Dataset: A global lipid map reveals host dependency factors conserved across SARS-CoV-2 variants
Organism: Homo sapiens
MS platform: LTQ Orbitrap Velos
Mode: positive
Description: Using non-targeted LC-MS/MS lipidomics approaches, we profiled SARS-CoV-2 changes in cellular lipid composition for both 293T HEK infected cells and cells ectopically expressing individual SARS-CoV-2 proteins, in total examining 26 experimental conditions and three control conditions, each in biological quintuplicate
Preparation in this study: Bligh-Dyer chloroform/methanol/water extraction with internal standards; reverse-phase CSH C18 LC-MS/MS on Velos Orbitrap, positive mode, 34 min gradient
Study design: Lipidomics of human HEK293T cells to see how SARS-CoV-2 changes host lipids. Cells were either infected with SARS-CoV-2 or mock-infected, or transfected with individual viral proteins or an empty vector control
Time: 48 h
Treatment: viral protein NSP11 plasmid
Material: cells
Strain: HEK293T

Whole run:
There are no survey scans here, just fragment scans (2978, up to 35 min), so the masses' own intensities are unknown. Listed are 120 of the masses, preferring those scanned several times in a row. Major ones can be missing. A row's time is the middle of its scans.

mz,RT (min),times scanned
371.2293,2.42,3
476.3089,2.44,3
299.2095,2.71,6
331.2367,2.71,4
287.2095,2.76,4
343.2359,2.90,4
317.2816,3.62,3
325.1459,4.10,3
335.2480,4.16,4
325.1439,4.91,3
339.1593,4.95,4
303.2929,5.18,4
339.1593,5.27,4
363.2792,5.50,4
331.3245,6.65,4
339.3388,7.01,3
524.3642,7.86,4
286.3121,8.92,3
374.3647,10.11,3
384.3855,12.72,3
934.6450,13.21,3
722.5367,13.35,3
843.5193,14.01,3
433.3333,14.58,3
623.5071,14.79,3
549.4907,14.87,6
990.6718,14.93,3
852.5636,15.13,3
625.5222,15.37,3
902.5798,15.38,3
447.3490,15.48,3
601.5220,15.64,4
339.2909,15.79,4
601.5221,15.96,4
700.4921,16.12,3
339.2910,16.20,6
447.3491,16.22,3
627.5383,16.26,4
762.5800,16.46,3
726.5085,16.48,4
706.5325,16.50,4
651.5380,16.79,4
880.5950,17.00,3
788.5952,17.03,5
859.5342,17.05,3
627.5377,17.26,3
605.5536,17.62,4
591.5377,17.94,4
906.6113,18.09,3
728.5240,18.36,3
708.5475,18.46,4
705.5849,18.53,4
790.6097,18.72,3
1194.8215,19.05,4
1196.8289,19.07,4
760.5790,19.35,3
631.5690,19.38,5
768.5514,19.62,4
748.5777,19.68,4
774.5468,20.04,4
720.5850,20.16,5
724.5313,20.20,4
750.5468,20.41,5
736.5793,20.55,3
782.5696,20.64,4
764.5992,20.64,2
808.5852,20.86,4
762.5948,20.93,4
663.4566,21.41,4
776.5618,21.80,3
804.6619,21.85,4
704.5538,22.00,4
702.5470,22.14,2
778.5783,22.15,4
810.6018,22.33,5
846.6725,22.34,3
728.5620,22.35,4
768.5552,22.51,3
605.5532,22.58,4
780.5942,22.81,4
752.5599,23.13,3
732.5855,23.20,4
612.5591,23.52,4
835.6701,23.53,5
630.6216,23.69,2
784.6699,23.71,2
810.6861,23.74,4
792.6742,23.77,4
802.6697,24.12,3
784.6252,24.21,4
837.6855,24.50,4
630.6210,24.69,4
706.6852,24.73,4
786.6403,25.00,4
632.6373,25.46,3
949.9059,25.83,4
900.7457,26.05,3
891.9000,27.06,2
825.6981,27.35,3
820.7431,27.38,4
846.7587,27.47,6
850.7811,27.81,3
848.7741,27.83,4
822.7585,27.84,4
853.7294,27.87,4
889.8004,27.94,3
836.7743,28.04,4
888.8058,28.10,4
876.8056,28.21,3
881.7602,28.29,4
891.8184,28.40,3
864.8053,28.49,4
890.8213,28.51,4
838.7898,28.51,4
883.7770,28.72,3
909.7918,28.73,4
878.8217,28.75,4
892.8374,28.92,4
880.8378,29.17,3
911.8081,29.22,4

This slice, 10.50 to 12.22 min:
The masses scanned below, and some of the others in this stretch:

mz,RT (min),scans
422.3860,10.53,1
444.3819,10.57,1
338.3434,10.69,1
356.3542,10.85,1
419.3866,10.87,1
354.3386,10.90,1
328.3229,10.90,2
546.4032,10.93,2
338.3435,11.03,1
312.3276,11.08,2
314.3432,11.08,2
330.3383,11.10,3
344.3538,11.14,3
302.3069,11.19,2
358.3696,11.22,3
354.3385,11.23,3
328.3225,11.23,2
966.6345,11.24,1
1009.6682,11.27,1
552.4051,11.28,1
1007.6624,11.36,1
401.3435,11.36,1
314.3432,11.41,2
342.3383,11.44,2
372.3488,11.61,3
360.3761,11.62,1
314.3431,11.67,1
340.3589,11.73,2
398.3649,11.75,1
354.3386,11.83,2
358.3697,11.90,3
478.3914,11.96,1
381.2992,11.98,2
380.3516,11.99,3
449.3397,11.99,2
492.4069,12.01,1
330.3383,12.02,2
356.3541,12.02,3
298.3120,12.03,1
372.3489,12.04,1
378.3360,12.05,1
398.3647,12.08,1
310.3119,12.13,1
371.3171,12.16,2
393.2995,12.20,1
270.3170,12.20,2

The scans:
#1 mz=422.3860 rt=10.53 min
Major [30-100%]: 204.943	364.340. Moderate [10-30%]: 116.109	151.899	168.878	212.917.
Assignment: Best ion formula, uncertain: C23H52NO5+. A better scan would help confirm this.

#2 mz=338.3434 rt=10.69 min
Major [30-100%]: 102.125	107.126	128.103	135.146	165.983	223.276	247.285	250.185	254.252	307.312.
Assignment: Best ion formula, uncertain: C22H44NO+. A better scan would help confirm this. Some main peaks are unassigned, so the spectrum may be mixed.

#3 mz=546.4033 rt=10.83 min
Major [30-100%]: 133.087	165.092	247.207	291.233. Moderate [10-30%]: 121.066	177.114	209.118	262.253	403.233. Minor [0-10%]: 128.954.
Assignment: [M+NH4]+ of C29H52O8; a weak lead is CCCCCCCCCc1ccc(OCCOCCOCCOCCOCCOCCOCCO)cc1 or something close to it. Confidence 0.51.
Possible structures for C29H52O8 [M+NH4]+ (probability):
  CCCCCCCCCc1ccc(OCCOCCOCCOCCOCCOCCOCCO)cc1: 21%
  CCCCCCC(C)(C)c1ccc(OCCOCCOCCOCCOCCOCCOCCO)cc1: 17%
  none of these: 62%
Assigned peaks:
  121.066 C8H9O+
  165.092 C10H13O2+
  209.118 C12H17O3+
  247.207 C17H27O+
  291.233 C19H31O2+

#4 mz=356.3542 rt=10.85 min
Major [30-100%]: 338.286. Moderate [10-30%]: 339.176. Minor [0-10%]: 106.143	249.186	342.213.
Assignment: The ion is C22H46NO2+. Some main peaks are unassigned, so the spectrum may be mixed.

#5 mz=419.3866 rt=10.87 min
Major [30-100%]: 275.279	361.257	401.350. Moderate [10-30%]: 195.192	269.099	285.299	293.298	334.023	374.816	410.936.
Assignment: Best ion formula, uncertain: C23H51N2O4+. Another ion of the same compound would help confirm this. Some main peaks are unassigned, so the spectrum may be mixed.

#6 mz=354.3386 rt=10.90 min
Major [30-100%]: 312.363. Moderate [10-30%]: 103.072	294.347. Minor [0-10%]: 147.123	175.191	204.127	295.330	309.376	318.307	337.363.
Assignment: The ion is C22H44NO2+. A better scan would help confirm this. Some main peaks are unassigned, so the spectrum may be mixed.

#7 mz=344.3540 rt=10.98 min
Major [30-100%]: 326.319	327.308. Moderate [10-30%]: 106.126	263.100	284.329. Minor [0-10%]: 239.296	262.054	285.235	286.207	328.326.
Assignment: The ion is C21H46NO2+. A better scan would help confirm this. Some main peaks are unassigned, so the spectrum may be mixed.

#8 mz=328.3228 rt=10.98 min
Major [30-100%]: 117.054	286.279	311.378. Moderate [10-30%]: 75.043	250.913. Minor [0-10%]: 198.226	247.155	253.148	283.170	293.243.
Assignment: Best ion formula, uncertain: C20H42NO2+. Some main peaks are unassigned, so the spectrum may be mixed.

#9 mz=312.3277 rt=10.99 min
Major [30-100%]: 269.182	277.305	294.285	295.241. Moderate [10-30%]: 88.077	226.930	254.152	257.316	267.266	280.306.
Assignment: The ion is C20H42NO+. A better scan would help confirm this. Some main peaks are unassigned, so the spectrum may be mixed.

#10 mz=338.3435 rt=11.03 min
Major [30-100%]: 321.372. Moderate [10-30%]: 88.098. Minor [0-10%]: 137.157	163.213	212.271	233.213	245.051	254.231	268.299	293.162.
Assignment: Best ion formula, uncertain: C22H44NO+. Another ion of the same compound would help confirm this. Some main peaks are unassigned, so the spectrum may be mixed.

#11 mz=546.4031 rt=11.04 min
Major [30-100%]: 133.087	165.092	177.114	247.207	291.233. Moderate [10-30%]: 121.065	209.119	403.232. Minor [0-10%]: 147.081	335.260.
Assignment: [M+NH4]+ of C29H52O8; a weak lead is CCCCCCCCCc1ccc(OCCOCCOCCOCCOCCOCCOCCO)cc1 or something close to it. Confidence 0.51.
Possible structures for C29H52O8 [M+NH4]+ (probability):
  CCCCCCCCCc1ccc(OCCOCCOCCOCCOCCOCCOCCO)cc1: 21%
  CCCCCCC(C)(C)c1ccc(OCCOCCOCCOCCOCCOCCOCCO)cc1: 17%
  none of these: 62%
Assigned peaks:
  121.065 C8H9O+
  147.081 C10H11O+
  165.092 C10H13O2+
  209.119 C12H17O3+
  247.207 C17H27O+
  291.233 C19H31O2+

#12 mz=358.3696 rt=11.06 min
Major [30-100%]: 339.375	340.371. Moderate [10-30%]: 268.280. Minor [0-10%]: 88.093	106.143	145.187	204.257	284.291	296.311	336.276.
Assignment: Best ion formula, uncertain: C22H48NO2+. A better scan would help confirm this.

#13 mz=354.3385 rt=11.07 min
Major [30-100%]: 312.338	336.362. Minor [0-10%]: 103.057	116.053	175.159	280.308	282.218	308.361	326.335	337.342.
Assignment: Best ion formula, uncertain: C22H44NO2+. Some main peaks are unassigned, so the spectrum may be mixed.

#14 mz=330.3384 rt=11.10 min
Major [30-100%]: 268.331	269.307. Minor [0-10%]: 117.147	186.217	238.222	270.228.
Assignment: The ion is C20H44NO2+. A better scan would help confirm this. Some main peaks are unassigned, so the spectrum may be mixed.

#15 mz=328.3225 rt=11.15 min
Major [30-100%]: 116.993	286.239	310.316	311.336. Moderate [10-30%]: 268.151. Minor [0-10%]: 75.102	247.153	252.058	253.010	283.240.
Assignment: Best ion formula, uncertain: C20H42NO2+. Some main peaks are unassigned, so the spectrum may be mixed.

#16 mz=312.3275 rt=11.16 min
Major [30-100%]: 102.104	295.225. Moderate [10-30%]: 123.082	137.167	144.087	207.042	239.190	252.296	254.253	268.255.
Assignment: Best ion formula, uncertain: C20H42NO+. Some main peaks are unassigned, so the spectrum may be mixed.

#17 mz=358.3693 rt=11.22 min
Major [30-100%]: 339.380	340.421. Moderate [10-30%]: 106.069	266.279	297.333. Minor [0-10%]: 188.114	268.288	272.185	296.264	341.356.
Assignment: Best ion formula, uncertain: C22H48NO2+. Some main peaks are unassigned, so the spectrum may be mixed.

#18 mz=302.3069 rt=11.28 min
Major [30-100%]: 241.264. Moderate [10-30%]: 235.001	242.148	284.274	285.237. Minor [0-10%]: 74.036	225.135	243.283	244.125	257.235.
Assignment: The ion is C18H40NO2+. Some main peaks are unassigned, so the spectrum may be mixed.

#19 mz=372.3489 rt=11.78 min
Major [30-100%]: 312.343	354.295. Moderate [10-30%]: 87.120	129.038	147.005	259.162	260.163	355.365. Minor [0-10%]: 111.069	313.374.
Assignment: The ion is C22H46NO3+. A better scan would help confirm this. Some main peaks are unassigned, so the spectrum may be mixed.

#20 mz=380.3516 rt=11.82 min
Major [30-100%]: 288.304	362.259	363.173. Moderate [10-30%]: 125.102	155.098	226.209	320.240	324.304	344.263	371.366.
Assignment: Best ion formula, uncertain: C22H47NNaO2+. Another ion of the same compound would help confirm this. Some main peaks are unassigned, so the spectrum may be mixed.

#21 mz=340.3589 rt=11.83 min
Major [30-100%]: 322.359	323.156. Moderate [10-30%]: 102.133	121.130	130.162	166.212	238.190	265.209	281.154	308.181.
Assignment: Best ion formula, uncertain: C22H46NO+. A better scan would help confirm this. Some main peaks are unassigned, so the spectrum may be mixed.

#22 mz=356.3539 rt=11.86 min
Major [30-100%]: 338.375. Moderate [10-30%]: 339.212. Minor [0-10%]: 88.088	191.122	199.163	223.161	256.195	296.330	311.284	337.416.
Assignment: The ion is C22H46NO2+. Some main peaks are unassigned, so the spectrum may be mixed.

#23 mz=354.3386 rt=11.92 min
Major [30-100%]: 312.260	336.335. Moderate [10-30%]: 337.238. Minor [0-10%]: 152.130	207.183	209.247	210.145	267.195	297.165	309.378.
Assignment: The ion is C22H44NO2+. A better scan would help confirm this. Some main peaks are unassigned, so the spectrum may be mixed.

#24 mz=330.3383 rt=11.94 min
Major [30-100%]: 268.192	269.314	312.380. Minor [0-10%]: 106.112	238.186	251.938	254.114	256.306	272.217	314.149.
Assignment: Best ion formula, uncertain: C20H44NO2+. Some main peaks are unassigned, so the spectrum may be mixed.

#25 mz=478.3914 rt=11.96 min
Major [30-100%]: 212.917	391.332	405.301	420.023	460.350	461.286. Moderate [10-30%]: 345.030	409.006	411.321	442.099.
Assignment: Best ion formula, uncertain: C29H52NO4+. Some main peaks are unassigned, so the spectrum may be mixed.

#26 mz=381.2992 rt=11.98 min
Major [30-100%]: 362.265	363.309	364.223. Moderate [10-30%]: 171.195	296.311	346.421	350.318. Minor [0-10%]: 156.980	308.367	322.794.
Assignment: Best ion formula, uncertain: C21H42NaO4+. Another ion of the same compound would help confirm this. Some main peaks are unassigned, so the spectrum may be mixed.

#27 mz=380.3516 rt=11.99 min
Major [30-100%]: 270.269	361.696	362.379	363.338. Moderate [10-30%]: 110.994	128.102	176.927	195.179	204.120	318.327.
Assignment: Best ion formula, uncertain: C22H47NNaO2+. Another ion of the same compound would help confirm this. Some main peaks are unassigned, so the spectrum may be mixed.

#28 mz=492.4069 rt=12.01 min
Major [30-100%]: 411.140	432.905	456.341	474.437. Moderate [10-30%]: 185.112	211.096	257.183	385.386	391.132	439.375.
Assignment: Best ion formula, uncertain: C30H54NO4+. Some main peaks are unassigned, so the spectrum may be mixed.

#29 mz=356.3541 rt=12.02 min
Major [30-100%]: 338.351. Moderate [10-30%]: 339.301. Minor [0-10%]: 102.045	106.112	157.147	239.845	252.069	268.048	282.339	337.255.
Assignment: Best ion formula, uncertain: C22H46NO2+. Some main peaks are unassigned, so the spectrum may be mixed.

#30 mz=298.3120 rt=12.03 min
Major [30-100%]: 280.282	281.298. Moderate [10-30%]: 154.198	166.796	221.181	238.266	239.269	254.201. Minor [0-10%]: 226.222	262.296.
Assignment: The ion is C19H40NO+. Some main peaks are unassigned, so the spectrum may be mixed.

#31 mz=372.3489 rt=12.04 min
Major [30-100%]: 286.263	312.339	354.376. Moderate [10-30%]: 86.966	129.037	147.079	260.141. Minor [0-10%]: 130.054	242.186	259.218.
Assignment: Best ion formula, uncertain: C22H46NO3+.

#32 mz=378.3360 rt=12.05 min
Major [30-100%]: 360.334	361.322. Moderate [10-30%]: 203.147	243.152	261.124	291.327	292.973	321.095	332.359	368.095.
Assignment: Best ion formula, uncertain: C22H45NNaO2+. Another ion of the same compound would help confirm this. Some main peaks are unassigned, so the spectrum may be mixed.

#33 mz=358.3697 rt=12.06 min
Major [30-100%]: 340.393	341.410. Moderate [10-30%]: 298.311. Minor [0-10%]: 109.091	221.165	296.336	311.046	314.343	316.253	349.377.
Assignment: The ion is C22H48NO2+. A better scan would help confirm this. Some main peaks are unassigned, so the spectrum may be mixed.

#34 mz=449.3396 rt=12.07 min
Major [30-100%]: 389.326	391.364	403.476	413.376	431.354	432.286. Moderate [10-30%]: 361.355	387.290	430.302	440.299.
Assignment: Best ion formula, uncertain: C26H45N2O4+. A better scan would help confirm this. Some main peaks are unassigned, so the spectrum may be mixed.

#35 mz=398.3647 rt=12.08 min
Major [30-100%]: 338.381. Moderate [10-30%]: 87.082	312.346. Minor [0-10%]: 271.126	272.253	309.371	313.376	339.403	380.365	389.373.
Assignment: The ion is C24H48NO3+. A better scan would help confirm this.

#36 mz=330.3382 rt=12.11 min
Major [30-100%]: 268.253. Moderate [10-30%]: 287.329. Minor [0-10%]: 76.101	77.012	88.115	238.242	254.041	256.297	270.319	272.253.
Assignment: Best ion formula, uncertain: C20H44NO2+. Some main peaks are unassigned, so the spectrum may be mixed.

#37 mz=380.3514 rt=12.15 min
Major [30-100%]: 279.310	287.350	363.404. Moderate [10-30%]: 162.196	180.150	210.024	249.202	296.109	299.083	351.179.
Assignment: The ion is C22H47NNaO2+. Another ion of the same compound would help confirm this. Some main peaks are unassigned, so the spectrum may be mixed.

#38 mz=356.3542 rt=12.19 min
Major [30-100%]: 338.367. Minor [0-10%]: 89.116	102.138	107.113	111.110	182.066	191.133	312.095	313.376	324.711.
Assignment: Best ion formula, uncertain: C22H46NO2+. Some main peaks are unassigned, so the spectrum may be mixed.

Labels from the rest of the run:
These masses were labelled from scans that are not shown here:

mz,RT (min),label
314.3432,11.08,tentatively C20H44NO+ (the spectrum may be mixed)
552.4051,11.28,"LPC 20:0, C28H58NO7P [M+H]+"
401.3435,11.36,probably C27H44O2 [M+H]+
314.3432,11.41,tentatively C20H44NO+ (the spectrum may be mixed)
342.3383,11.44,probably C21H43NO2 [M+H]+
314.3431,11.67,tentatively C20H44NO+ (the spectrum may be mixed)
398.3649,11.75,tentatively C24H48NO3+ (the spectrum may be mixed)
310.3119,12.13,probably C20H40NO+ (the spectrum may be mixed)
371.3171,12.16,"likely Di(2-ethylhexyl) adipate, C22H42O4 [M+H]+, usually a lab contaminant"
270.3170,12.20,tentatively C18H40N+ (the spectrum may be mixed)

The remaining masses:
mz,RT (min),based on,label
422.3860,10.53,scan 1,tentatively C23H52NO5+
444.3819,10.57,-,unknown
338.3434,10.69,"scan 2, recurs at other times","tentatively C22H44NO+ (the spectrum may be mixed) (perhaps background, or a peak's tail)"
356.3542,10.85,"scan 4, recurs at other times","probably C22H46NO2+ (the spectrum may be mixed) (perhaps background, or a peak's tail)"
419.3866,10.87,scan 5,tentatively C23H51N2O4+ (the spectrum may be mixed)
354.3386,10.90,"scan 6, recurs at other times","probably C22H44NO2+ (the spectrum may be mixed) (perhaps background, or a peak's tail)"
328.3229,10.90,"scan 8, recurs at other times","tentatively C20H42NO2+ (the spectrum may be mixed) (perhaps background, or a peak's tail)"
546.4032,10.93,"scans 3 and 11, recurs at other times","tentatively CCCCCCCCCc1ccc(OCCOCCOCCOCCOCCOCCOCCO)cc1 or an isomer, C29H52O8 [M+NH4]+, usually a lab contaminant (perhaps background, or a peak's tail)"
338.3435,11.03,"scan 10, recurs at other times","tentatively C22H44NO+ (the spectrum may be mixed) (perhaps background, or a peak's tail)"
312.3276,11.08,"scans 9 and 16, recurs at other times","probably C20H42NO+ (the spectrum may be mixed) (perhaps background, or a peak's tail)"
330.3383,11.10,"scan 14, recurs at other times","probably C20H44NO2+ (the spectrum may be mixed) (perhaps background, or a peak's tail)"
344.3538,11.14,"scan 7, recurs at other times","probably C21H46NO2+ (the spectrum may be mixed) (perhaps background, or a peak's tail)"
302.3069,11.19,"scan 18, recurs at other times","probably C18H40NO2+ (the spectrum may be mixed) (perhaps background, or a peak's tail)"
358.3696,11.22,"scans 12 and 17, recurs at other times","tentatively C22H48NO2+ (perhaps background, or a peak's tail)"
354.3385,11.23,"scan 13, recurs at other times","tentatively C22H44NO2+ (the spectrum may be mixed) (perhaps background, or a peak's tail)"
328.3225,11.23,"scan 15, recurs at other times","tentatively C20H42NO2+ (the spectrum may be mixed) (perhaps background, or a peak's tail)"
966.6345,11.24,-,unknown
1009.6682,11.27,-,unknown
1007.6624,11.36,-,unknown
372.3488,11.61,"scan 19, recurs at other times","probably C22H46NO3+ (the spectrum may be mixed) (perhaps background, or a peak's tail)"
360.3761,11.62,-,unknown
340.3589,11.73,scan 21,tentatively C22H46NO+ (the spectrum may be mixed)
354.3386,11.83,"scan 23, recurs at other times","probably C22H44NO2+ (the spectrum may be mixed) (perhaps background, or a peak's tail)"
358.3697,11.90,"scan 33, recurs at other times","probably C22H48NO2+ (the spectrum may be mixed) (perhaps background, or a peak's tail)"
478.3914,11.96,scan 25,tentatively C29H52NO4+ (the spectrum may be mixed)
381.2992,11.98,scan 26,tentatively C21H42NaO4+ (the spectrum may be mixed)
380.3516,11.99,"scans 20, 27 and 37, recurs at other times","tentatively C22H47NNaO2+ (the spectrum may be mixed) (perhaps background, or a peak's tail)"
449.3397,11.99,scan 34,tentatively C26H45N2O4+ (the spectrum may be mixed)
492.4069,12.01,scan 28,tentatively C30H54NO4+ (the spectrum may be mixed)
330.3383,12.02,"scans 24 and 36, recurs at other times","tentatively C20H44NO2+ (the spectrum may be mixed) (perhaps background, or a peak's tail)"
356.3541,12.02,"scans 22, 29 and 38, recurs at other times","probably C22H46NO2+ (the spectrum may be mixed) (perhaps background, or a peak's tail)"
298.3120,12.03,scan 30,probably C19H40NO+ (the spectrum may be mixed)
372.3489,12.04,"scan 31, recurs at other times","tentatively C22H46NO3+ (perhaps background, or a peak's tail)"
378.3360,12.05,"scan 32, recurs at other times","tentatively C22H45NNaO2+ (the spectrum may be mixed) (perhaps background, or a peak's tail)"
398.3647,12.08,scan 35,probably C24H48NO3+
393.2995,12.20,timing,"probably [M+Na]+ of the molecule that gives 371.3171 (likely Di(2-ethylhexyl) adipate), usually a lab contaminant"

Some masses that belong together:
- At 12.16 min, 2 masses probably come from one molecule, likely Di(2-ethylhexyl) adipate (C22H42O4), usually a lab contaminant: 371.3171 [M+H]+ and 393.2995 [M+Na]+.